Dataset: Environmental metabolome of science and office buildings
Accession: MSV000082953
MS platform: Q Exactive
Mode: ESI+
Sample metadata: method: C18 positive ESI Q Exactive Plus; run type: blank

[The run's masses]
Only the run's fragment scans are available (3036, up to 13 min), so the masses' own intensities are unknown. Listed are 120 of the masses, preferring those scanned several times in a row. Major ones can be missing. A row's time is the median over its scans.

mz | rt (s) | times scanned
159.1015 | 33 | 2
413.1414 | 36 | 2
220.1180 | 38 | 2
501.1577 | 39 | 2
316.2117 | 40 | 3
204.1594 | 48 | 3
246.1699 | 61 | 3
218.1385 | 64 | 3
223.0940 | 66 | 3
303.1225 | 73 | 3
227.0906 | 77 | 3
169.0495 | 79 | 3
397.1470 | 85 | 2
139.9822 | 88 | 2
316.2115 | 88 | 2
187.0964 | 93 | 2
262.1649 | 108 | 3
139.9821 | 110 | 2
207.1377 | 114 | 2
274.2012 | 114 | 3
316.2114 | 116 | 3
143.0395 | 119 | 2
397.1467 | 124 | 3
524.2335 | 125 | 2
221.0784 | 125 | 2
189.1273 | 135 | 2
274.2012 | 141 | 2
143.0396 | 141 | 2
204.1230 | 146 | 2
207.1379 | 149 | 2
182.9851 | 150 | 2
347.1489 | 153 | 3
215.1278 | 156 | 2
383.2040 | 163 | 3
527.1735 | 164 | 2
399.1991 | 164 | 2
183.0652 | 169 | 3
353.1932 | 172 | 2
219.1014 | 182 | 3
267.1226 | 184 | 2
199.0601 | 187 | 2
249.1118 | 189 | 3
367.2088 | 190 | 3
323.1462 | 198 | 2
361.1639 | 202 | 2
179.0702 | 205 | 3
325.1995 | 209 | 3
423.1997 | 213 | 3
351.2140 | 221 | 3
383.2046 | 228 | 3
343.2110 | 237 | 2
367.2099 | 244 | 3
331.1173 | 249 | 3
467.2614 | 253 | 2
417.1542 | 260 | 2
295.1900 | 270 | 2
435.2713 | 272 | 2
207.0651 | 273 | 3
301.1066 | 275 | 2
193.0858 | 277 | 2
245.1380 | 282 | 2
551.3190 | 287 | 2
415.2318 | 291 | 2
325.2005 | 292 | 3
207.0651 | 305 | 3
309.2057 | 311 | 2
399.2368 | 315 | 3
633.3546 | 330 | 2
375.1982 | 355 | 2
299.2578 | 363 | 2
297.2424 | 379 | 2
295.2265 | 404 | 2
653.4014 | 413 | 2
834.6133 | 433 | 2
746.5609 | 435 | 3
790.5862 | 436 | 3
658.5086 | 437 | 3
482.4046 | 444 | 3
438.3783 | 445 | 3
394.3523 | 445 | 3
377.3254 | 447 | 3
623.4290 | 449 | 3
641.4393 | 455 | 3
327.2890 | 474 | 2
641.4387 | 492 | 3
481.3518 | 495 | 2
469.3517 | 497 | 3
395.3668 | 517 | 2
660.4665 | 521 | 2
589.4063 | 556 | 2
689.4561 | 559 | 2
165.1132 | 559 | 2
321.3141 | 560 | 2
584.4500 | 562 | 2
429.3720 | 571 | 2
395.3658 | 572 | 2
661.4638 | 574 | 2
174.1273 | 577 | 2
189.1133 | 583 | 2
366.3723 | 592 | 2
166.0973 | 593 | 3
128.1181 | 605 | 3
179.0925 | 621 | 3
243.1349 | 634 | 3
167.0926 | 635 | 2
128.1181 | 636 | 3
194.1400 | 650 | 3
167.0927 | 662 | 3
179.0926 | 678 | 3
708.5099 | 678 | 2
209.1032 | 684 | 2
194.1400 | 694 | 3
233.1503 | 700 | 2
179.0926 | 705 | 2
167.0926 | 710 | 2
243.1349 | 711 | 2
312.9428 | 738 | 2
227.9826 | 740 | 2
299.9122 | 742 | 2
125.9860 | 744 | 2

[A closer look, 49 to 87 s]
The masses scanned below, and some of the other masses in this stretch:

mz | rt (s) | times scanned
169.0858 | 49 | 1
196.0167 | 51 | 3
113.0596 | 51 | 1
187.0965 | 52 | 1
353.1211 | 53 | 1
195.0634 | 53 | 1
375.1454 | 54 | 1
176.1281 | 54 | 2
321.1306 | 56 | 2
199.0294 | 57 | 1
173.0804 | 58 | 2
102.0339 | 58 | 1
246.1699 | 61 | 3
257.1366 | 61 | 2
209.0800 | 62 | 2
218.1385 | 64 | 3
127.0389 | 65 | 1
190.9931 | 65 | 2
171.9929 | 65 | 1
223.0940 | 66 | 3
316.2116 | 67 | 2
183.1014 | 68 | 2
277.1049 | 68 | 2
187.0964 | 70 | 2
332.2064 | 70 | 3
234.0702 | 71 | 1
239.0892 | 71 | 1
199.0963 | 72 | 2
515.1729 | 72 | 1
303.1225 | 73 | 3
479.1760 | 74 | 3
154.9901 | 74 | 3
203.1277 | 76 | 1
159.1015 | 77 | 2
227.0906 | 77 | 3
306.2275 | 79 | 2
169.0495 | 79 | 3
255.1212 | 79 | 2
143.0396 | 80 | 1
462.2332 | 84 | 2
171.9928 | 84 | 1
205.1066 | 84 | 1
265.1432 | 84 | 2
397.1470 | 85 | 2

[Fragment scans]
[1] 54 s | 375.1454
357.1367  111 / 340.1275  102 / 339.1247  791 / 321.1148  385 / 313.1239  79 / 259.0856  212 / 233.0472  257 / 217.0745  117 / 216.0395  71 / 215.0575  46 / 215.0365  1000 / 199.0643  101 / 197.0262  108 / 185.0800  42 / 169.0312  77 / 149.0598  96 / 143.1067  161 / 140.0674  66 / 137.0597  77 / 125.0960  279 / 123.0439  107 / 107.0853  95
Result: Ion formula probably C21H19N4O3+. May be an in-source fragment.
Annotated peaks:
  107.0853 C8H11+
  123.0439 C7H7O2+
  137.0597 C8H9O2+
  149.0598 C9H9O2+
  259.0856 C17H11N2O+
  339.1247 C21H15N4O+ (2 H2O lost)

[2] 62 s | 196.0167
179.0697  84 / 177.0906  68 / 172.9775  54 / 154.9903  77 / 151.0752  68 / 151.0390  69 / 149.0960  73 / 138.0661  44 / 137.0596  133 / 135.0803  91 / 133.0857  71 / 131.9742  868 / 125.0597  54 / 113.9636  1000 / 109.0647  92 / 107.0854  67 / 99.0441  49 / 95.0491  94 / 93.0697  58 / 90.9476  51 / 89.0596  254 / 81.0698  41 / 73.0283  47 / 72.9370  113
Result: Probably not a sample metabolite as such: iron adduct ion, FeC6H10N3O+.

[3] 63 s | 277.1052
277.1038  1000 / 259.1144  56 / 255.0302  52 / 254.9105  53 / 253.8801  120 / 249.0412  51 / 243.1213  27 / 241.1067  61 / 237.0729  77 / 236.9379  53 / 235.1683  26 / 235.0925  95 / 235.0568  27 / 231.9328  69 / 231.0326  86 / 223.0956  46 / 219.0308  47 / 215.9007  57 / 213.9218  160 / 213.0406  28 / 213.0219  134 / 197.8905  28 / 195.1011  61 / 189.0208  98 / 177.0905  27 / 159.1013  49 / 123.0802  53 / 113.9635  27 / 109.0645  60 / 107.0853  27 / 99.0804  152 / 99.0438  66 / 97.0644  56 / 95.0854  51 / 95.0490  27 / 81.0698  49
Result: By mass alone: 159.1013 C8H15O3+, 109.0645 C7H9O+, 107.0853 C8H11+, 99.0804 C6H11O+, 99.0438 C5H7O2+, 97.0644 C6H9O+, 95.0854 C7H11+, 95.0490 C6H7O+, 81.0698 C6H9+.

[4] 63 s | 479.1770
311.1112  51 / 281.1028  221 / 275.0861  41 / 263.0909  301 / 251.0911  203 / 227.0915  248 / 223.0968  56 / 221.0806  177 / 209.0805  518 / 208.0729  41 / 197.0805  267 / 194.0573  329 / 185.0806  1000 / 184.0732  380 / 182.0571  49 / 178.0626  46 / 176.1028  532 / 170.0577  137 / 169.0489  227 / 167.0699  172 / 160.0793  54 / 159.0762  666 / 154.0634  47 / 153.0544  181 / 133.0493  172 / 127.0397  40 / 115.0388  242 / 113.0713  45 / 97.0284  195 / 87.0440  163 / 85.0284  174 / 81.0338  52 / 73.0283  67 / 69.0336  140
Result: By mass alone: 159.0762 C6H11N2O3+, 153.0544 C8H9O3+, 133.0493 C5H9O4+, 115.0388 C5H7O3+, 97.0284 C5H5O2+, 87.0440 C4H7O2+, 85.0284 C4H5O2+, 81.0338 C5H5O+, 73.0283 C3H5O2+, 69.0336 C4H5O+. Tentative formulas, best first: C21H27N4O9+, score 0.30.

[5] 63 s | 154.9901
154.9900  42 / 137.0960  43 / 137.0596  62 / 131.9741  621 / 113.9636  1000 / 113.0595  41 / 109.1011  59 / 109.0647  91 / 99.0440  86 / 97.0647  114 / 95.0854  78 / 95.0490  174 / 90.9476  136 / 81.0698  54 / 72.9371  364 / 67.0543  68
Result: Probably not a sample metabolite as such: iron adduct ion, FeC4H7N2O+.

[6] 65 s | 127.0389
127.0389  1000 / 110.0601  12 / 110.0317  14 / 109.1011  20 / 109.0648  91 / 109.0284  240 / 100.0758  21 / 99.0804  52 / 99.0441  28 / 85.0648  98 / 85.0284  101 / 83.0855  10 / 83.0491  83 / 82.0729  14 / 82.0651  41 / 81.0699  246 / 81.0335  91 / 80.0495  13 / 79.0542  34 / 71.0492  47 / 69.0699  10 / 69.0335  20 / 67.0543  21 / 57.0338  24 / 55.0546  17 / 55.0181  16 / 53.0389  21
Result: Ion formula C6H7O3+; adduct and structure open.
Annotated peaks:
  53.0389 C4H5+ (C2H2O3 lost)
  55.0181 C3H3O+ (C3H4O2 lost)
  55.0546 C4H7+ (C2O3 lost)
  57.0338 C3H5O+ (C3H2O2 lost)
  69.0335 C4H5O+ (C2H2O2 lost)
  71.0492 C4H7O+ (C2O2 lost)
  81.0335 C5H5O+ (CH2O2 lost)
  83.0491 C5H7O+ (CO2 lost)
  85.0284 C4H5O2+ (C2H2O lost)
  99.0441 C5H7O2+ (CO lost)
  109.0284 C6H5O2+ (H2O lost)
  127.0389 C6H7O3+ precursor

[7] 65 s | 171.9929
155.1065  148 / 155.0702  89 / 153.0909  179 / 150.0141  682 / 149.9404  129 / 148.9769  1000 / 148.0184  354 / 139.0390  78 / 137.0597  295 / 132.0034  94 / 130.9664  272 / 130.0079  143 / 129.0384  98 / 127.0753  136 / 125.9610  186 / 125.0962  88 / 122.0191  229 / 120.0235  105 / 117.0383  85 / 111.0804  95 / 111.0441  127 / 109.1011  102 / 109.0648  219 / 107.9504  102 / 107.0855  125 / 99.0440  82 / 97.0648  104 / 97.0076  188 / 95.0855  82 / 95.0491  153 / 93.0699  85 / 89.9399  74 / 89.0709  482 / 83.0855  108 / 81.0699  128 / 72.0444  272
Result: Probably not a sample metabolite as such: iron adduct ion, FeC4H8N2O2+. A better scan would help confirm this.

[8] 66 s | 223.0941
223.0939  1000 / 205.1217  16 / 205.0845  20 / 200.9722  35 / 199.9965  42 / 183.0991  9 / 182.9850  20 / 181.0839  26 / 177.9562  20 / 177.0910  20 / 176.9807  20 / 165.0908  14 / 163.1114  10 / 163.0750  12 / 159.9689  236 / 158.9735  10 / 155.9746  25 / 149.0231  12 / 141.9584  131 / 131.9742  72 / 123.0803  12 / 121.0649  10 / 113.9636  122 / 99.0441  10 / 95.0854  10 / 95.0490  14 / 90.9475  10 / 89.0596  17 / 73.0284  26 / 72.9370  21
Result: Ion formula probably C10H16NaO4+. Another ion of the same compound would help confirm this.

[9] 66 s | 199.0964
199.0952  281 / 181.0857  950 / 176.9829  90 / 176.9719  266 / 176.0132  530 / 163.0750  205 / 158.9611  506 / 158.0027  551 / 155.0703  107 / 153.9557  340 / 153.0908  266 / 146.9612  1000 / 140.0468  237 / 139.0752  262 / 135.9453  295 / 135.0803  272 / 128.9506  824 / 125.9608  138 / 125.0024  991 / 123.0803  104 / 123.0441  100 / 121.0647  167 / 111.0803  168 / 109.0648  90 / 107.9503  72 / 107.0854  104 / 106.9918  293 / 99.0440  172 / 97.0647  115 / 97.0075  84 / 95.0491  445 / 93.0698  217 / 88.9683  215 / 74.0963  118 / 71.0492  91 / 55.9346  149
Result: Likely formula C10H14O4 ([M+H]+, ion C10H15O4+). Much of the strong signal is not assigned to this ion.

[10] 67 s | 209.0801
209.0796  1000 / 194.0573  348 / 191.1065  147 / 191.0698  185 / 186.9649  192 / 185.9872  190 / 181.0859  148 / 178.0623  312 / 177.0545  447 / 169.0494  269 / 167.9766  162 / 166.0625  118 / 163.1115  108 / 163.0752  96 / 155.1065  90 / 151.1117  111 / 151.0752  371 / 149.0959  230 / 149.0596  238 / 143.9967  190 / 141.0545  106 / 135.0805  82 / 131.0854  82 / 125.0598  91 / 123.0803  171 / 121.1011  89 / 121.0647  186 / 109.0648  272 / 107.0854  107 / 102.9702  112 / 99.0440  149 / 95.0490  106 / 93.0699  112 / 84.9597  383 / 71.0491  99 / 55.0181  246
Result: Ion formula probably C11H13O4+. A better scan would help confirm this.
Annotated peaks:
  55.0181 C3H3O+
  71.0491 C4H7O+
  93.0699 C7H9+
  95.0490 C6H7O+
  99.0440 C5H7O2+
  107.0854 C8H11+
  109.0648 C7H9O+
  121.0647 C8H9O+ (C3H4O3 lost)
  125.0598 C7H9O2+ (C4H4O2 lost)
  131.0854 C10H11+ (CH2O4 lost)
  135.0805 C9H11O+ (C2H2O3 lost)
  141.0545 C7H9O3+ (C4H4O lost)
  149.0596 C9H9O2+ (C2H4O2 lost)
  151.0752 C9H11O2+ (C2H2O2 lost)
  163.0752 C10H11O2+ (CH2O2 lost)
  166.0625 C9H10O3+•
  169.0494 C8H9O4+ (C3H4 lost)
  177.0545 C10H9O3+ (CH4O lost)
  178.0623 C10H10O3+•
  181.0859 C10H13O3+ (CO lost)
  191.0698 C11H11O3+ (H2O lost)
  194.0573 C10H10O4+•
  209.0796 C11H13O4+ precursor

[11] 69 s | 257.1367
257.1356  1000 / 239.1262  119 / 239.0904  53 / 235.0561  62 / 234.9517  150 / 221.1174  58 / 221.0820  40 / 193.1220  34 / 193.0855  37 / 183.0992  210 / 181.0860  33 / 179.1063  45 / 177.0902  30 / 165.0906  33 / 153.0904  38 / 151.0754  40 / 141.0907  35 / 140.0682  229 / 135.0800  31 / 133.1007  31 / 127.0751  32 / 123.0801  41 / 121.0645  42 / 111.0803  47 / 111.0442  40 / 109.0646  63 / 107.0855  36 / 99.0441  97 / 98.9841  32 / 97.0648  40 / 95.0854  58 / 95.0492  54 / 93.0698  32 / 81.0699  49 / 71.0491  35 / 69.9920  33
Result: Losses from the precursor: H2O to 239.1262. By mass alone: 151.0754 C9H11O2+, 141.0907 C8H13O2+, 135.0800 C9H11O+, 133.1007 C10H13+, 127.0751 C7H11O2+, 121.0645 C8H9O+, 111.0803 C7H11O+, 111.0442 C6H7O2+, 109.0646 C7H9O+, 107.0855 C8H11+, 99.0441 C5H7O2+, 97.0648 C6H9O+, 95.0854 C7H11+, 95.0492 C6H7O+, 93.0698 C7H9+, 81.0699 C6H9+, 71.0491 C4H7O+.

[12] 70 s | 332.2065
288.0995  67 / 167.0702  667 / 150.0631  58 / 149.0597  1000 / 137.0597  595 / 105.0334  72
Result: Likely formula C16H26O6 ([M+NH4]+, ion C16H30NO6+). A better scan would help confirm this.
Annotated peaks:
  105.0334 C7H5O+
  137.0597 C8H9O2+
  149.0597 C9H9O2+
  167.0702 C9H11O3+

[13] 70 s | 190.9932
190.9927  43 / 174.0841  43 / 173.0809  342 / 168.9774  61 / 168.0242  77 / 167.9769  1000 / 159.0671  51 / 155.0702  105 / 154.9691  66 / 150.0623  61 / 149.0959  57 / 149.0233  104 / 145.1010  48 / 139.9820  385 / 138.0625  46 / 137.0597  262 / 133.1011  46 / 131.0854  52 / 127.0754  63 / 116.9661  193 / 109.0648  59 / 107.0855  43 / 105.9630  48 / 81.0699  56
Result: Reads as inorganic or metal-containing ion. A better scan would help confirm this.

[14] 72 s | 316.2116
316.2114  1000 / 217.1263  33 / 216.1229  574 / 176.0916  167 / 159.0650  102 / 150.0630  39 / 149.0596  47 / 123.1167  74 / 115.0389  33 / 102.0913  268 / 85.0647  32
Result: [M+H]+ of C16H29NO5; best candidate, uncertain: COC(=O)CCC(=O)OCCN1C(C)(C)CC(O)CC1(C)C.
Chance of each structure for C16H29NO5 [M+H]+:
  COC(=O)CCC(=O)OCCN1C(C)(C)CC(O)CC1(C)C (63%)
  C=C(CC(=O)OC)OOCCN1C(C)(C)CC(O)CC1(C)C (6%)
  COC(=O)CCC(=O)OCCN1C(C)(C)CCC(O)C1(C)C (3%)
  other (28%)
Annotated peaks:
  85.0647 C5H9O+
  102.0913 C5H12NO+
  115.0389 C5H7O3+
  123.1167 C9H15+
  149.0596 C9H9O2+
  159.0650 C7H11O4+
  176.0916 C7H14NO4+
  216.1229 C10H18NO4+
  316.2114 C16H30NO5+ precursor

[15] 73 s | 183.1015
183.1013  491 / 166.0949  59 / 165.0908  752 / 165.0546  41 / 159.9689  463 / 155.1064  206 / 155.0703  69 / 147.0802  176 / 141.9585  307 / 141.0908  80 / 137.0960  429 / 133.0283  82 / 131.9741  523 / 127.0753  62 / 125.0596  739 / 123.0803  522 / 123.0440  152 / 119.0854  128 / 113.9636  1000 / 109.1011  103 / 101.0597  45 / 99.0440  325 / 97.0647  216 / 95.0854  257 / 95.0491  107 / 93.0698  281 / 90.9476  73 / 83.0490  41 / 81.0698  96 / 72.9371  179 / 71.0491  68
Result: Likely formula C10H14O3 ([M+H]+, ion C10H15O3+).
Annotated peaks:
  71.0491 C4H7O+
  81.0698 C6H9+
  83.0490 C5H7O+
  93.0698 C7H9+ (C3H6O3 lost)
  95.0491 C6H7O+ (C4H8O2 lost)
  95.0854 C7H11+ (C3H4O3 lost)
  97.0647 C6H9O+ (C4H6O2 lost)
  99.0440 C5H7O2+ (C5H8O lost)
  101.0597 C5H9O2+ (C5H6O lost)
  109.1011 C8H13+ (C2H2O3 lost)
  119.0854 C9H11+ (CH2O2 + H2O lost)
  123.0440 C7H7O2+ (C3H8O lost)
  125.0596 C7H9O2+ (C3H6O lost)
  127.0753 C7H11O2+ (C3H4O lost)
  137.0960 C9H13O+ (CH2O2 lost)
  141.0908 C8H13O2+ (C2H2O lost)
  147.0802 C10H11O+ (2 H2O lost)
  155.0703 C8H11O3+ (C2H4 lost)
  155.1064 C9H15O2+ (CO lost)
  165.0908 C10H13O2+ (H2O lost)
  183.1013 C10H15O3+ precursor

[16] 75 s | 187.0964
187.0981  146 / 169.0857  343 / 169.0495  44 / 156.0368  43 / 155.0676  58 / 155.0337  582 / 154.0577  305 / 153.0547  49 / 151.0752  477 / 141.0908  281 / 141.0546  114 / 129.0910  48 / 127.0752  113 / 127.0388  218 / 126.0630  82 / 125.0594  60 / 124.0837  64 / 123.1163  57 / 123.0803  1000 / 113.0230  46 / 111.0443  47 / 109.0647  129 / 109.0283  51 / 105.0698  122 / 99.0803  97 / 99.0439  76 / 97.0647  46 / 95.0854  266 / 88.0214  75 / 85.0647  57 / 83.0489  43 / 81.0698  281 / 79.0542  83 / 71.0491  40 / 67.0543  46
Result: Likely formula C9H14O4 ([M+H]+, ion C9H15O4+).
Annotated peaks:
  67.0543 C5H7+
  71.0491 C4H7O+
  79.0542 C6H7+
  81.0698 C6H9+
  83.0489 C5H7O+
  85.0647 C5H9O+
  95.0854 C7H11+ (C2H4O4 lost)
  97.0647 C6H9O+ (C3H6O3 lost)
  99.0439 C5H7O2+ (C4H8O2 lost)
  99.0803 C6H11O+ (C3H4O3 lost)
  105.0698 C8H9+
  109.0283 C6H5O2+
  109.0647 C7H9O+ (C2H6O3 lost)
  111.0443 C6H7O2+ (C3H8O2 lost)
  113.0230 C5H5O3+ (C4H10O lost)
  125.0594 C7H9O2+ (C2H6O2 lost)
  127.0388 C6H7O3+ (C3H8O lost)
  127.0752 C7H11O2+ (C2H4O2 lost)
  129.0910 C7H13O2+ (C2H2O2 lost)
  141.0546 C7H9O3+ (C2H6O lost)
  141.0908 C8H13O2+ (CH2O2 lost)
  151.0752 C9H11O2+ (2 H2O lost)
  153.0547 C8H9O3+
  169.0857 C9H13O3+ (H2O lost)
  187.0981 C9H15O4+ precursor

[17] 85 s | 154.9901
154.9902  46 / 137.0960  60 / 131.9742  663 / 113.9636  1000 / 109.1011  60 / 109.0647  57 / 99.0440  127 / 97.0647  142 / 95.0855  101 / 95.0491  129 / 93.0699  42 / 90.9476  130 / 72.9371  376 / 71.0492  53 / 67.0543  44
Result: Probably not a sample metabolite as such: iron adduct ion, FeC4H7N2O+.

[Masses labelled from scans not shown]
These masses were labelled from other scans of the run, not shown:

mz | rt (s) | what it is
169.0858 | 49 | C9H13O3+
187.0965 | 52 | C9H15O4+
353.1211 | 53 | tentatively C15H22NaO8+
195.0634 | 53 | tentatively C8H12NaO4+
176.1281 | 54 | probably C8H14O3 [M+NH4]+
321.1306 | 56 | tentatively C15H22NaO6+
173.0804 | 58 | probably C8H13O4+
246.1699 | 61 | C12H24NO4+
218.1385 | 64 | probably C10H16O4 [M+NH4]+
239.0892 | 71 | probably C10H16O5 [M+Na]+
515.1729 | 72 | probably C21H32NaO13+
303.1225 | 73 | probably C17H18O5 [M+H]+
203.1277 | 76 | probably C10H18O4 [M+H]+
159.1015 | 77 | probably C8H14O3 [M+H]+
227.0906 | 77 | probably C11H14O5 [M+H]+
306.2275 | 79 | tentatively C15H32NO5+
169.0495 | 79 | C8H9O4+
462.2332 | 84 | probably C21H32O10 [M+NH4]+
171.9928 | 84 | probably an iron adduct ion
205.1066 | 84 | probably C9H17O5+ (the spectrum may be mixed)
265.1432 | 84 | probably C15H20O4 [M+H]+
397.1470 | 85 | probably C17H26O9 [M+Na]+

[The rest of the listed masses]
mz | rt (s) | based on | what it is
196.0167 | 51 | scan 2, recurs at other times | probably an iron adduct ion (perhaps background, or a peak's tail)
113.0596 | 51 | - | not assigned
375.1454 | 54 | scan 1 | tentatively C21H19N4O3+
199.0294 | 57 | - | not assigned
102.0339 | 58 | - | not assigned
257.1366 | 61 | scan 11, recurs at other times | not assigned (perhaps background, or a peak's tail)
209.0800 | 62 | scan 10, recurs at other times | tentatively C11H13O4+ (perhaps background, or a peak's tail)
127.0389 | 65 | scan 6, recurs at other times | C6H7O3+ (perhaps background, or a peak's tail)
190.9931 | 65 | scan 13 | probably an inorganic or metal-containing ion
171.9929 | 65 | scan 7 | probably an iron adduct ion
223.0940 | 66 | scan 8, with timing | probably [M+Na]+ of the molecule that gives 218.1385 (C10H16O4)
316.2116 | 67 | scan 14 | tentatively COC(=O)CCC(=O)OCCN1C(C)(C)CC(O)CC1(C)C, C16H29NO5 [M+H]+, usually a lab contaminant
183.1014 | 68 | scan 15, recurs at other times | probably C10H14O3 [M+H]+ (perhaps background, or a peak's tail)
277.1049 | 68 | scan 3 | not assigned
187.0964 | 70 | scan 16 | probably C9H14O4 [M+H]+
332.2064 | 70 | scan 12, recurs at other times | probably C16H26O6 [M+NH4]+ (perhaps background, or a peak's tail)
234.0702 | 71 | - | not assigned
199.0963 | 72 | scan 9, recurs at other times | probably C10H14O4 [M+H]+ (the spectrum may be mixed) (perhaps background, or a peak's tail)
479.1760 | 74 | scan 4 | not assigned
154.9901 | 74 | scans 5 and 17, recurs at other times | probably an iron adduct ion (perhaps background, or a peak's tail)
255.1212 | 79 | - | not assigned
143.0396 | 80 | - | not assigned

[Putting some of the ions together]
- At 64 s, 2 masses probably come from one molecule, C10H16O4: 218.1385 [M+NH4]+ and 223.0940 [M+Na]+.